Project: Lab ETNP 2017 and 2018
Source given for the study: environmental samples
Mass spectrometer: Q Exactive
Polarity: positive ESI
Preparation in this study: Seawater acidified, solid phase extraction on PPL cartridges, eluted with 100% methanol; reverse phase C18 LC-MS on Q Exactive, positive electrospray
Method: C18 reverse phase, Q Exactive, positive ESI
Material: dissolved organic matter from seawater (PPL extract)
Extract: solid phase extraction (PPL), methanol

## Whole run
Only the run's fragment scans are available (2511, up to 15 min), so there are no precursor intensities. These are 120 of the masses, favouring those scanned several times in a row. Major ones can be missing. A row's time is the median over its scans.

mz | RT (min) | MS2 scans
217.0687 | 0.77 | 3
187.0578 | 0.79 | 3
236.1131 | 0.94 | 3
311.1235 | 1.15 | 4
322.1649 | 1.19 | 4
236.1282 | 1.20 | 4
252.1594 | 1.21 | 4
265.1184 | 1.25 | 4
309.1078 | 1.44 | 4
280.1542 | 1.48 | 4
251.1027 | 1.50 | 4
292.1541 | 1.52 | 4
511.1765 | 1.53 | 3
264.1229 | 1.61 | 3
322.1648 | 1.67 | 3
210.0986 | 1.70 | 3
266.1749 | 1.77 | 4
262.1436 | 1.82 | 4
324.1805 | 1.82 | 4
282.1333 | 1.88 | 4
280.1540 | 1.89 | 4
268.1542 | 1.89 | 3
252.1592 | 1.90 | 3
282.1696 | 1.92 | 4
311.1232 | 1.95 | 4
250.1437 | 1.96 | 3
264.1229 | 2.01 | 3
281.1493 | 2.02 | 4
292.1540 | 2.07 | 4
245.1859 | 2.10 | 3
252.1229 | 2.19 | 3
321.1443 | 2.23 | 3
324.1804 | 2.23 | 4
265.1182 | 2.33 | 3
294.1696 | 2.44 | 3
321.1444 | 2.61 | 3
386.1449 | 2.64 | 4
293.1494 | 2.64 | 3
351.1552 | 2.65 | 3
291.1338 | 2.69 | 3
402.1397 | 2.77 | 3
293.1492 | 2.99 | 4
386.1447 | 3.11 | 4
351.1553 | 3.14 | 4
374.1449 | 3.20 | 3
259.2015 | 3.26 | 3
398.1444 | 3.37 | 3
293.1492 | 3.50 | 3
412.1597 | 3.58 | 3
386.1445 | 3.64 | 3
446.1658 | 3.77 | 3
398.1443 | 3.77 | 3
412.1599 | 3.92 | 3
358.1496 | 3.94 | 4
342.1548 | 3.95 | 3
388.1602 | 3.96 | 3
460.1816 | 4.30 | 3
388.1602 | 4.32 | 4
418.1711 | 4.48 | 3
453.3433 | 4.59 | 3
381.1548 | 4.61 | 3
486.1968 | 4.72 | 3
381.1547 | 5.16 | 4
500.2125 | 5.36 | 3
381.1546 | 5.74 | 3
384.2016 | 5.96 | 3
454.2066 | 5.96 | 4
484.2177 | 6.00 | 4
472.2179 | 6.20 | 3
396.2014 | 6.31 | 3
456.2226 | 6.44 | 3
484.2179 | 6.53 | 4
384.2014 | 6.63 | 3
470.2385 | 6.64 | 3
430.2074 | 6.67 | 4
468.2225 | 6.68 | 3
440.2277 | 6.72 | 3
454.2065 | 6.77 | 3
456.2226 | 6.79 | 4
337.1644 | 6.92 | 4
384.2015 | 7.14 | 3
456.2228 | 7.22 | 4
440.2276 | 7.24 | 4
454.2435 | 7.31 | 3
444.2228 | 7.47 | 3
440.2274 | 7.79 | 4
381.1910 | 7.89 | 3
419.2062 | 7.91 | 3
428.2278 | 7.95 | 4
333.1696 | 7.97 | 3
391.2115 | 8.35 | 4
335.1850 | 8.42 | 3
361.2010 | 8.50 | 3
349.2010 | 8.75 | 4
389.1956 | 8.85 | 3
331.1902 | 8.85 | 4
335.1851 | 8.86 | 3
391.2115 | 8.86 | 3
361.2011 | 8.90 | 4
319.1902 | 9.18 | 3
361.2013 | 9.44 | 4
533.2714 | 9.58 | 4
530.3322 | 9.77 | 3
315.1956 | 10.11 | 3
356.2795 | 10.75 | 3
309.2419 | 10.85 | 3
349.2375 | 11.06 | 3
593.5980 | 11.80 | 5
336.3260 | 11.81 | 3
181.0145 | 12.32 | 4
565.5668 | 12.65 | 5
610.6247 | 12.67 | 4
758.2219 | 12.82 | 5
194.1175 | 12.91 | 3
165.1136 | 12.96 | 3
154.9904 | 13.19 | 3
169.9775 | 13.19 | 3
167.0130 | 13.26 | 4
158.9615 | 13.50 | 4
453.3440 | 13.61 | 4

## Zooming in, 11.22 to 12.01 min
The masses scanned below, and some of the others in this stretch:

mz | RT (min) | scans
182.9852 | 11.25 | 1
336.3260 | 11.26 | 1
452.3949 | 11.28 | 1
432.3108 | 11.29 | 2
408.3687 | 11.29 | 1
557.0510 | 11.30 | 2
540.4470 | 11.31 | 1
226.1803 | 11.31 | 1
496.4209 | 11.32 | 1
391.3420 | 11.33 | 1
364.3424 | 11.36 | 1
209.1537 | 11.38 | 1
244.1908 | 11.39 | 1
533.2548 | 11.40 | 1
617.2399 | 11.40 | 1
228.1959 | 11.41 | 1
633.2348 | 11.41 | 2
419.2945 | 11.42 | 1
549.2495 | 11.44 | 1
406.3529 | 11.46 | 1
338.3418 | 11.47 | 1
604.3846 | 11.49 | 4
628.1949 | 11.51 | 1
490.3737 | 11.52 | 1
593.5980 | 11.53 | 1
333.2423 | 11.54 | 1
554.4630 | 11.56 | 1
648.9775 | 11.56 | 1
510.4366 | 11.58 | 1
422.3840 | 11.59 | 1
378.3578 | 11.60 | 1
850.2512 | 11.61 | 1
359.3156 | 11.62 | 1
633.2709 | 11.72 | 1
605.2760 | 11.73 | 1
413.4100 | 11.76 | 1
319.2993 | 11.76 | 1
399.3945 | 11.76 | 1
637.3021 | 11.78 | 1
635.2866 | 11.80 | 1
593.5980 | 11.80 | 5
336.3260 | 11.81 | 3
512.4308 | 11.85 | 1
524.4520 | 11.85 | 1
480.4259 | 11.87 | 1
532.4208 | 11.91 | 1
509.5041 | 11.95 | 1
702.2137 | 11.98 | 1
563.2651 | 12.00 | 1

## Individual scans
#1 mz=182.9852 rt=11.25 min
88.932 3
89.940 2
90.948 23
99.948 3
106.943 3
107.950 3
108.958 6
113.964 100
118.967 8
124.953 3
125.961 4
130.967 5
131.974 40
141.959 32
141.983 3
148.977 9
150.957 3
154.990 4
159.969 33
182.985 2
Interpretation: Reads as iron adduct ion (FeC5H7N2O2+). (p = 0.91)

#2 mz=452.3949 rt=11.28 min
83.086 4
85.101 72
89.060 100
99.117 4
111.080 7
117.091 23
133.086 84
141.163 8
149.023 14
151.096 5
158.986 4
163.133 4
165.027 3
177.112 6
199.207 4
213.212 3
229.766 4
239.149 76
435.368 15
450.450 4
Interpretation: [M+NH4]+ of C24H50O6; a weak lead is CCCCCCCCCCCCCCOCCOCCOCCOCCOCCO or something close to it. (p = 0.68). Likely class: Organooxygen compounds.
Fragment ions: 435.368 C24H51O6+ loss of NH3; 239.149 C10H23O6+; 151.096 C6H15O4+; 141.163 C10H21+; 117.091 C6H13O2+; 111.080 C7H11O+; 99.117 C7H15+; 85.101 C6H13+

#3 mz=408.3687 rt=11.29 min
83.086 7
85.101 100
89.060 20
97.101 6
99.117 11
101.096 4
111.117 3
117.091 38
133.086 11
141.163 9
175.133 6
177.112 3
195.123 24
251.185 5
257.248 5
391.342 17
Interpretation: Likely formula C22H46O5 ([M+NH4]+, ion C22H50NO5+). (p = 0.98). Likely class: Organooxygen compounds.
Ranked candidates for C22H46O5 [M+NH4]+: CCCCCCCCCCOCC(C)OCC(C)OCC(C)OCC(C)O 0.25; 2-[2-[2-(2-tetradecoxyethoxy)ethoxy]ethoxy]ethanol, CCCCCCCCCCCCCCOCCOCCOCCOCCO 0.14; 1-[2-[2-[2-(2-butoxyethoxy)ethoxy]ethoxy]ethoxy]decane, CCCCCCCCCCOCCOCCOCCOCCOCCCC 0.10; something else 0.51
Fragment ions: 391.342 C22H47O5+ loss of NH3; 251.185 C12H27O5+; 195.123 C8H19O5+; 175.133 C9H19O3+; 141.163 C10H21+; 117.091 C6H13O2+; 99.117 C7H15+; 97.101 C7H13+; 85.101 C6H13+; 83.086 C6H11+

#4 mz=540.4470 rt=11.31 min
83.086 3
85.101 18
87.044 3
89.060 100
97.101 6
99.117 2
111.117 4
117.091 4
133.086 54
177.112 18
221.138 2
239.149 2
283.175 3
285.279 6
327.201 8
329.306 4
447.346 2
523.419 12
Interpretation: [M+NH4]+ of C28H58O8; a weak lead is CCCCCCCCCCCCCCOCCOCCOCCOCCOCCOCCOCCO or something close to it. (p = 0.53). Likely class: Organooxygen compounds.
Fragment ions: 523.419 C28H59O8+ loss of NH3; 327.201 C14H31O8+; 285.279 C18H37O2+; 117.091 C6H13O2+; 111.117 C8H15+; 97.101 C7H13+; 85.101 C6H13+

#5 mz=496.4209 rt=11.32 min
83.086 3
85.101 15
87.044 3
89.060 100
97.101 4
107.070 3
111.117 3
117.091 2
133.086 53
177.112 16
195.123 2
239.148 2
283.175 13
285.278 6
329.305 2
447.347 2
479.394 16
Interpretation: [M+NH4]+ of C26H54O7; a weak lead is 3,6,9,12,15,18-Hexaoxadotriacontan-1-ol, CCCCCCCCCCCCCCOCCOCCOCCOCCOCCOCCO or something close to it. (p = 0.59). Likely class: Organooxygen compounds.
Fragment ions: 479.394 C26H55O7+ loss of NH3; 283.175 C12H27O7+; 85.101 C6H13+

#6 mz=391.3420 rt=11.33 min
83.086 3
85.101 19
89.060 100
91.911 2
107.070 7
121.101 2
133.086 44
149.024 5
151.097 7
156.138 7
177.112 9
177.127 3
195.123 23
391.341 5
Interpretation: Appears at about the same time as scan 3, and together they fit one molecule, C22H46O5, as [M+NH4]+ there and [M+H]+ here. [M+H]+ of C22H46O5; probably 2-[2-[2-(2-tetradecoxyethoxy)ethoxy]ethoxy]ethanol, CCCCCCCCCCCCCCOCCOCCOCCOCCO or a near isomer. (p = 0.71). Likely class: Organooxygen compounds.
Fragment ions: 391.341 C22H47O5+ precursor; 195.123 C8H19O5+; 151.097 C6H15O4+; 107.070 C4H11O3+; 85.101 C6H13+

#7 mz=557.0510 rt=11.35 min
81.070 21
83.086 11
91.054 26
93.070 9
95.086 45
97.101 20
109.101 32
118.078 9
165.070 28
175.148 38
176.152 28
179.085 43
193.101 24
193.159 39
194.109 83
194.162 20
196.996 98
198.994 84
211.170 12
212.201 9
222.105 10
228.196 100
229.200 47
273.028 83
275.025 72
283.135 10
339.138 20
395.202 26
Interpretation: Fragments with one fitting formula: 165.070 C13H9+, 109.101 C8H13+, 97.101 C7H13+, 95.086 C7H11+, 93.070 C7H9+, 91.054 C7H7+, 83.086 C6H11+, 81.070 C6H9+.

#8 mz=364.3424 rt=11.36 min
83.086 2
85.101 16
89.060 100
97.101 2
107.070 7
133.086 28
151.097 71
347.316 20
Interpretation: [M+NH4]+ of C20H42O4; a weak lead is 2-[2-(2-tetradecoxyethoxy)ethoxy]ethanol, CCCCCCCCCCCCCCOCCOCCOCCO or something close to it. (p = 0.61). Likely class: Organooxygen compounds.
Fragment ions: 347.316 C20H43O4+ loss of NH3; 151.097 C6H15O4+; 107.070 C4H11O3+; 85.101 C6H13+

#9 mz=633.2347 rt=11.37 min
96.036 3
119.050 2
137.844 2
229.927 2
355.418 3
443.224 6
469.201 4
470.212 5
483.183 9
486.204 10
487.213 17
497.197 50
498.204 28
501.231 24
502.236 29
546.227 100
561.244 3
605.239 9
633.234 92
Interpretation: Ranked ion formulas (unconfirmed): C36H33N4O7+, score 0.10.

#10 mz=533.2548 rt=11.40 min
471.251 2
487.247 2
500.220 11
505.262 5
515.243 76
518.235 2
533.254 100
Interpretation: Likely formula C33H32N4O3 ([M+H]+, ion C33H33N4O3+). (p = 0.81). Likely class: Tetrapyrroles and derivatives.
Fragment ions: 533.254 C33H33N4O3+ precursor; 515.243 C33H31N4O2+ loss of H2O; 500.220 C32H28N4O2+•

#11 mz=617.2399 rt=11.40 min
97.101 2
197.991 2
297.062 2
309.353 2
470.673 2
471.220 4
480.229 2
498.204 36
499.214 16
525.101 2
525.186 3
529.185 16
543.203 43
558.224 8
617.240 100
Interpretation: Best ion formula, uncertain: C36H33N4O6+. (p = 0.68).
Ranked candidates for C36H32N4O6 [M+H]+: C=CC1=C(C)C2=NC1=CC1=NC(=CC3=NC4=C(C5=NC(=C2)C(C)=C5C=CC(=O)OC)C(O)(C(=O)OC)C(=O)C4=C3C)C(CC)=C1C (in silico) 0.07; C=CC1=C(C)c2cc3[nH]c(cc4nc(c5c6[nH]c(cc1n2)c(CC)c6C(=O)C5(O)C(=O)OC)C(C=CC(=O)O)=C4C)c(C)c3C=C (in silico) 0.03; something else 0.90
Fragment ions: 617.240 C36H33N4O6+ precursor; 558.224 C34H30N4O4+•; 543.203 C33H27N4O4+ loss of C3H6O2; 297.062 C14H9N4O4+; 97.101 C7H13+

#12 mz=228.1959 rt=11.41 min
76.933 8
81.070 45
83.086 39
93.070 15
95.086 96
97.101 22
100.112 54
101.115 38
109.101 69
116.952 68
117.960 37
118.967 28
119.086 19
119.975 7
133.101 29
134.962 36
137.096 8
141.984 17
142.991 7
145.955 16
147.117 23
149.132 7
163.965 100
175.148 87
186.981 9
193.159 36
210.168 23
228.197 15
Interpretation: Composition C13H26NO2+; not identified further. (p = 0.99).
Fragment ions: 228.197 C13H26NO2+ precursor; 193.159 C13H21O+ loss of H2O + NH3; 175.148 C13H19+ loss of 2 H2O + NH3; 149.132 C11H17+; 147.117 C11H15+; 133.101 C10H13+; 119.086 C9H11+; 109.101 C8H13+; 100.112 C6H14N+; 97.101 C7H13+; 95.086 C7H11+; 93.070 C7H9+; 83.086 C6H11+; 81.070 C6H9+

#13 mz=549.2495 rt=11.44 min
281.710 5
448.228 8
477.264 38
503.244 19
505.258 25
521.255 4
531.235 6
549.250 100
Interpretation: [M+H]+ of C33H32N4O4; a weak lead is C=Cc1c(C)c2cc3nc4c5c6nc(cc7[nH]c(cc1[nH]2)c(C)c7CC)C(C)=C6C(=O)OC5(O)C(=O)CCC4C3C or something close to it. (p = 0.51). Likely class: Tetrapyrroles and derivatives.
Ranked candidates for C33H32N4O4 [M+H]+: C=Cc1c(C)c2cc3nc4c5c6nc(cc7[nH]c(cc1[nH]2)c(C)c7CC)C(C)=C6C(=O)OC5(O)C(=O)CCC4C3C 0.35; C=CC1=C(C)c2cc3[nH]c(c4c5[nH]c(cc6nc(cc1n2)C(C)=C6CC)c(C)c5C(=O)OC4=O)C(CCC=O)C3C (in silico) 0.04; something else 0.61
Fragment ions: 549.250 C33H33N4O4+ precursor; 521.255 C32H33N4O3+ loss of CO; 503.244 C32H31N4O2+ loss of CH2O2; 477.264 C31H33N4O+ loss of C2O3

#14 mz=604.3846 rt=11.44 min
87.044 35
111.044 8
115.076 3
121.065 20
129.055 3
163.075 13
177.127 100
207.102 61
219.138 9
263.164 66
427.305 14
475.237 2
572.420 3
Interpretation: [M+NH4]+ of C34H50O8, probably Cc1cc(CCC(=O)OCCOCCOCCOC(=O)CCc2cc(C)c(O)c(C(C)(C)C)c2)cc(C(C)(C)C)c1O. (p = 0.84).
Ranked candidates for C34H50O8 [M+NH4]+: Cc1cc(CCC(=O)OCCOCCOCCOC(=O)CCc2cc(C)c(O)c(C(C)(C)C)c2)cc(C(C)(C)C)c1O 0.84; something else 0.16
Fragment ions: 427.305 C24H43O6+; 263.164 C16H23O3+ (*CCOC(=O)CCc1cc(C)c(O)c(C(C)(C)C)c1); 219.138 C14H19O2+ (*C(=O)CCc1cc(C)c(O)c(C(C)(C)C)c1); 207.102 C12H15O3+; 177.127 C12H17O+ (*Cc1cc(C)c(O)c(C(C)(C)C)c1); 163.075 C10H11O2+; 121.065 C8H9O+; 111.044 C6H7O2+; 87.044 C4H7O2+

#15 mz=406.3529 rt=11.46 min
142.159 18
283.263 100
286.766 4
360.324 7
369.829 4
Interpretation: Composition C22H48NO5+; not identified further. Some main peaks are unassigned, so the spectrum may be mixed.

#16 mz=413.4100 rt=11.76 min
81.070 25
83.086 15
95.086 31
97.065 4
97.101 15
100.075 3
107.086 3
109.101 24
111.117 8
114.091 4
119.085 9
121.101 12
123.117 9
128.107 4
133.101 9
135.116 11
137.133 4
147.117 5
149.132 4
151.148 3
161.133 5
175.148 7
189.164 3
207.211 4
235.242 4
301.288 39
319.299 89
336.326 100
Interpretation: Fragments with one fitting formula: 135.116 C10H15+, 133.101 C10H13+, 123.117 C9H15+, 121.101 C9H13+, 119.085 C9H11+, 111.117 C8H15+, 109.101 C8H13+, 97.101 C7H13+, 95.086 C7H11+, 83.086 C6H11+, 81.070 C6H9+. Ranked ion formulas (unconfirmed): C25H53N2O2+, score 0.25.

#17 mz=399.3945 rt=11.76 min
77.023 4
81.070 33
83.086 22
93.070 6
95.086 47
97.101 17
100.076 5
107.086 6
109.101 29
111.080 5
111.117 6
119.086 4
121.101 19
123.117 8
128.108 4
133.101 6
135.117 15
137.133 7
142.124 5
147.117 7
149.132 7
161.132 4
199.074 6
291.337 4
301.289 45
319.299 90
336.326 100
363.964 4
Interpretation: Best ion formula, uncertain: C24H51N2O2+. This ion alone may not settle the call. (p = 0.59).
Fragment ions: 336.326 C22H42NO+; 161.132 C12H17+; 149.132 C11H17+; 147.117 C11H15+; 142.124 C8H16NO+; 137.133 C10H17+; 135.117 C10H15+; 133.101 C10H13+; 128.108 C7H14NO+; 123.117 C9H15+; 121.101 C9H13+; 119.086 C9H11+; 111.117 C8H15+; 111.080 C7H11O+; 109.101 C8H13+; 107.086 C8H11+; 100.076 C5H10NO+; 97.101 C7H13+; 95.086 C7H11+; 93.070 C7H9+; 83.086 C6H11+; 81.070 C6H9+

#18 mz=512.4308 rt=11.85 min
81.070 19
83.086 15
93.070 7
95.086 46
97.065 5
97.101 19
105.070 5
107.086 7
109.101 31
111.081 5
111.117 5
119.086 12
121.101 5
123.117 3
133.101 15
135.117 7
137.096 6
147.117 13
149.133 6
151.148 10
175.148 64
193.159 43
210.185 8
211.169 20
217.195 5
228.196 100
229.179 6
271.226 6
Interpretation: Best ion formula, uncertain: C30H58NO5+. (p = 0.88).
Fragment ions: 271.226 C16H31O3+; 229.179 C13H25O3+; 228.196 C13H26NO2+; 217.195 C16H25+; 211.169 C13H23O2+; 210.185 C13H24NO+; 193.159 C13H21O+; 175.148 C13H19+; 151.148 C11H19+; 149.133 C11H17+; 147.117 C11H15+; 137.096 C9H13O+; 135.117 C10H15+; 133.101 C10H13+; 121.101 C9H13+; 119.086 C9H11+; 111.117 C8H15+; 111.081 C7H11O+; 109.101 C8H13+; 107.086 C8H11+; 105.070 C8H9+; 97.101 C7H13+; 97.065 C6H9O+; 95.086 C7H11+; 93.070 C7H9+; 83.086 C6H11+; 81.070 C6H9+

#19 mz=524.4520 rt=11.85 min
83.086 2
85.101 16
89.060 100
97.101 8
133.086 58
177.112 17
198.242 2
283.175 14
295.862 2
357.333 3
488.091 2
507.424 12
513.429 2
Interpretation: [M+NH4]+ of C28H58O7; a weak lead is CCCCCCCCCCCCCCCCOCCOCCOCCOCCOCCOCCO or something close to it. (p = 0.56). Likely class: Organooxygen compounds.
Fragment ions: 283.175 C12H27O7+; 97.101 C7H13+; 85.101 C6H13+

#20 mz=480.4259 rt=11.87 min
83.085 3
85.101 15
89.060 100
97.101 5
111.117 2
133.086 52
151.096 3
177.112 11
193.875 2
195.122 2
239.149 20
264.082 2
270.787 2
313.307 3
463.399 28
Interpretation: [M+NH4]+ of C26H54O6; a weak lead is 2-[2-[2-[2-(2-hexadecoxyethoxy)ethoxy]ethoxy]ethoxy]ethanol, CCCCCCCCCCCCCCCCOCCOCCOCCOCCOCCO or something close to it. (p = 0.69). Likely class: Organooxygen compounds.
Fragment ions: 463.399 C26H55O6+ loss of NH3; 239.149 C10H23O6+; 97.101 C7H13+; 85.101 C6H13+

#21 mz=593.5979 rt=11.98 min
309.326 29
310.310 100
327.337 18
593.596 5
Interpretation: [M+H]+ of C38H76N2O2; probably CCCCCCCCCCCCCCCCCC(=O)NCCNC(=O)CCCCCCCCCCCCCCCCC or a near isomer. (p = 0.75). Likely class: Fatty Acyls.
Fragment ions: 593.596 C38H77N2O2+ precursor; 327.337 C20H43N2O+; 310.310 C20H40NO+; 309.326 C20H41N2+

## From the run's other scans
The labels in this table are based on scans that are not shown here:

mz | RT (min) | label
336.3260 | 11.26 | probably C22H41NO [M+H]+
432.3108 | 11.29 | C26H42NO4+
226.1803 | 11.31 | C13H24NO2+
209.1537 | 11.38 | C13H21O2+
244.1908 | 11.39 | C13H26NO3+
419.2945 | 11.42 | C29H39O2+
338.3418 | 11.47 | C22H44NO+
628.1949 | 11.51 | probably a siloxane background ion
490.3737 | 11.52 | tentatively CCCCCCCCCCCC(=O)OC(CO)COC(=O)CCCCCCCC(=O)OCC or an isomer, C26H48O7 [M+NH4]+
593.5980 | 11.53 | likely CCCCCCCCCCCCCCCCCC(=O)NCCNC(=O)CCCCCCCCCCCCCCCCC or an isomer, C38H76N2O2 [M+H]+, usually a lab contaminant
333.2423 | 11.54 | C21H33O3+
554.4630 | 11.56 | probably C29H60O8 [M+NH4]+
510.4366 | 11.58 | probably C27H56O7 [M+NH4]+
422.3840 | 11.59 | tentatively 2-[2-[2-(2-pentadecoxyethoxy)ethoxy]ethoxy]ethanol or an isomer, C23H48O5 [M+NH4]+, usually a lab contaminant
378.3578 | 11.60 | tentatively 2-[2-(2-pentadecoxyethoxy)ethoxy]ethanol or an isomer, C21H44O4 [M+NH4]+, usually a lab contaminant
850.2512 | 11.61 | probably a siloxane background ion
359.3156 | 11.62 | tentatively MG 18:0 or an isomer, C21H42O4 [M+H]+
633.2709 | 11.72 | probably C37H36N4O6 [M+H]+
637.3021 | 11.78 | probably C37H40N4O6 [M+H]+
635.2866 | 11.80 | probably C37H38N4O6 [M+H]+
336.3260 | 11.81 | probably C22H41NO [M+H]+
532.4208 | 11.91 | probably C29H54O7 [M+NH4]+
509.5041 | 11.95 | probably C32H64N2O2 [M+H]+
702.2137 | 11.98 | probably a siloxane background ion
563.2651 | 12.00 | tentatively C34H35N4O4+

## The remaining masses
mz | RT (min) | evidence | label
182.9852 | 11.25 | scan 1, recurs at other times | probably an iron adduct ion (perhaps background, or a peak's tail)
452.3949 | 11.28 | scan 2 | tentatively CCCCCCCCCCCCCCOCCOCCOCCOCCOCCO or an isomer, C24H50O6 [M+NH4]+, usually a lab contaminant
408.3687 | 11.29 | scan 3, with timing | probably [M+NH4]+ of the molecule that gives 391.3420 (C22H46O5), usually a lab contaminant
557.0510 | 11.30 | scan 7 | unassigned
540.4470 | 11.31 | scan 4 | tentatively CCCCCCCCCCCCCCOCCOCCOCCOCCOCCOCCOCCO or an isomer, C28H58O8 [M+NH4]+, usually a lab contaminant
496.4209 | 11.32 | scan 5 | tentatively 3,6,9,12,15,18-Hexaoxadotriacontan-1-ol or an isomer, C26H54O7 [M+NH4]+, usually a lab contaminant
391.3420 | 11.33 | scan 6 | likely 2-[2-[2-(2-tetradecoxyethoxy)ethoxy]ethoxy]ethanol or an isomer, C22H46O5 [M+H]+, usually a lab contaminant
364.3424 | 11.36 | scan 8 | tentatively 2-[2-(2-tetradecoxyethoxy)ethoxy]ethanol or an isomer, C20H42O4 [M+NH4]+, usually a lab contaminant
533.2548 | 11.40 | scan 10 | probably C33H32N4O3 [M+H]+
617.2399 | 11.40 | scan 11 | tentatively C36H33N4O6+
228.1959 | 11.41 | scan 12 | C13H26NO2+
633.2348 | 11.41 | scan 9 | unassigned
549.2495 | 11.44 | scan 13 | tentatively C=Cc1c(C)c2cc3nc4c5c6nc(cc7[nH]c(cc1[nH]2)c(C)c7CC)C(C)=C6C(=O)OC5(O)C(=O)CCC4C3C or an isomer, C33H32N4O4 [M+H]+
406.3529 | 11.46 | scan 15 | probably C22H48NO5+ (the spectrum may be mixed)
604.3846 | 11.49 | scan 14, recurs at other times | likely Cc1cc(CCC(=O)OCCOCCOCCOC(=O)CCc2cc(C)c(O)c(C(C)(C)C)c2)cc(C(C)(C)C)c1O, C34H50O8 [M+NH4]+, usually a lab contaminant (perhaps background, or a peak's tail)
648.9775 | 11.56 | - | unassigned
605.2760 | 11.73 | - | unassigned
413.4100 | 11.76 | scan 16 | unassigned
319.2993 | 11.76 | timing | probably [M+H-NH3]+ of the molecule that gives 336.3260 (C22H41NO)
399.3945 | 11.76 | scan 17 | tentatively C24H51N2O2+
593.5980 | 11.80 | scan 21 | likely CCCCCCCCCCCCCCCCCC(=O)NCCNC(=O)CCCCCCCCCCCCCCCCC or an isomer, C38H76N2O2 [M+H]+, usually a lab contaminant
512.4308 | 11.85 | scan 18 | tentatively C30H58NO5+
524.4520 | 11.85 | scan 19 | tentatively CCCCCCCCCCCCCCCCOCCOCCOCCOCCOCCOCCO or an isomer, C28H58O7 [M+NH4]+, usually a lab contaminant
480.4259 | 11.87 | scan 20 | tentatively 2-[2-[2-[2-(2-hexadecoxyethoxy)ethoxy]ethoxy]ethoxy]ethanol or an isomer, C26H54O6 [M+NH4]+, usually a lab contaminant

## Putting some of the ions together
- At 11.33 min, 2 masses probably come from one molecule, likely 2-[2-[2-(2-tetradecoxyethoxy)ethoxy]ethoxy]ethanol or an isomer (C22H46O5), usually a lab contaminant: 391.3420 [M+H]+ and 408.3687 [M+NH4]+.
- At 11.81 min, 2 masses probably come from one molecule, C22H41NO: 336.3260 [M+H]+ and 319.2993 [M+H-NH3]+.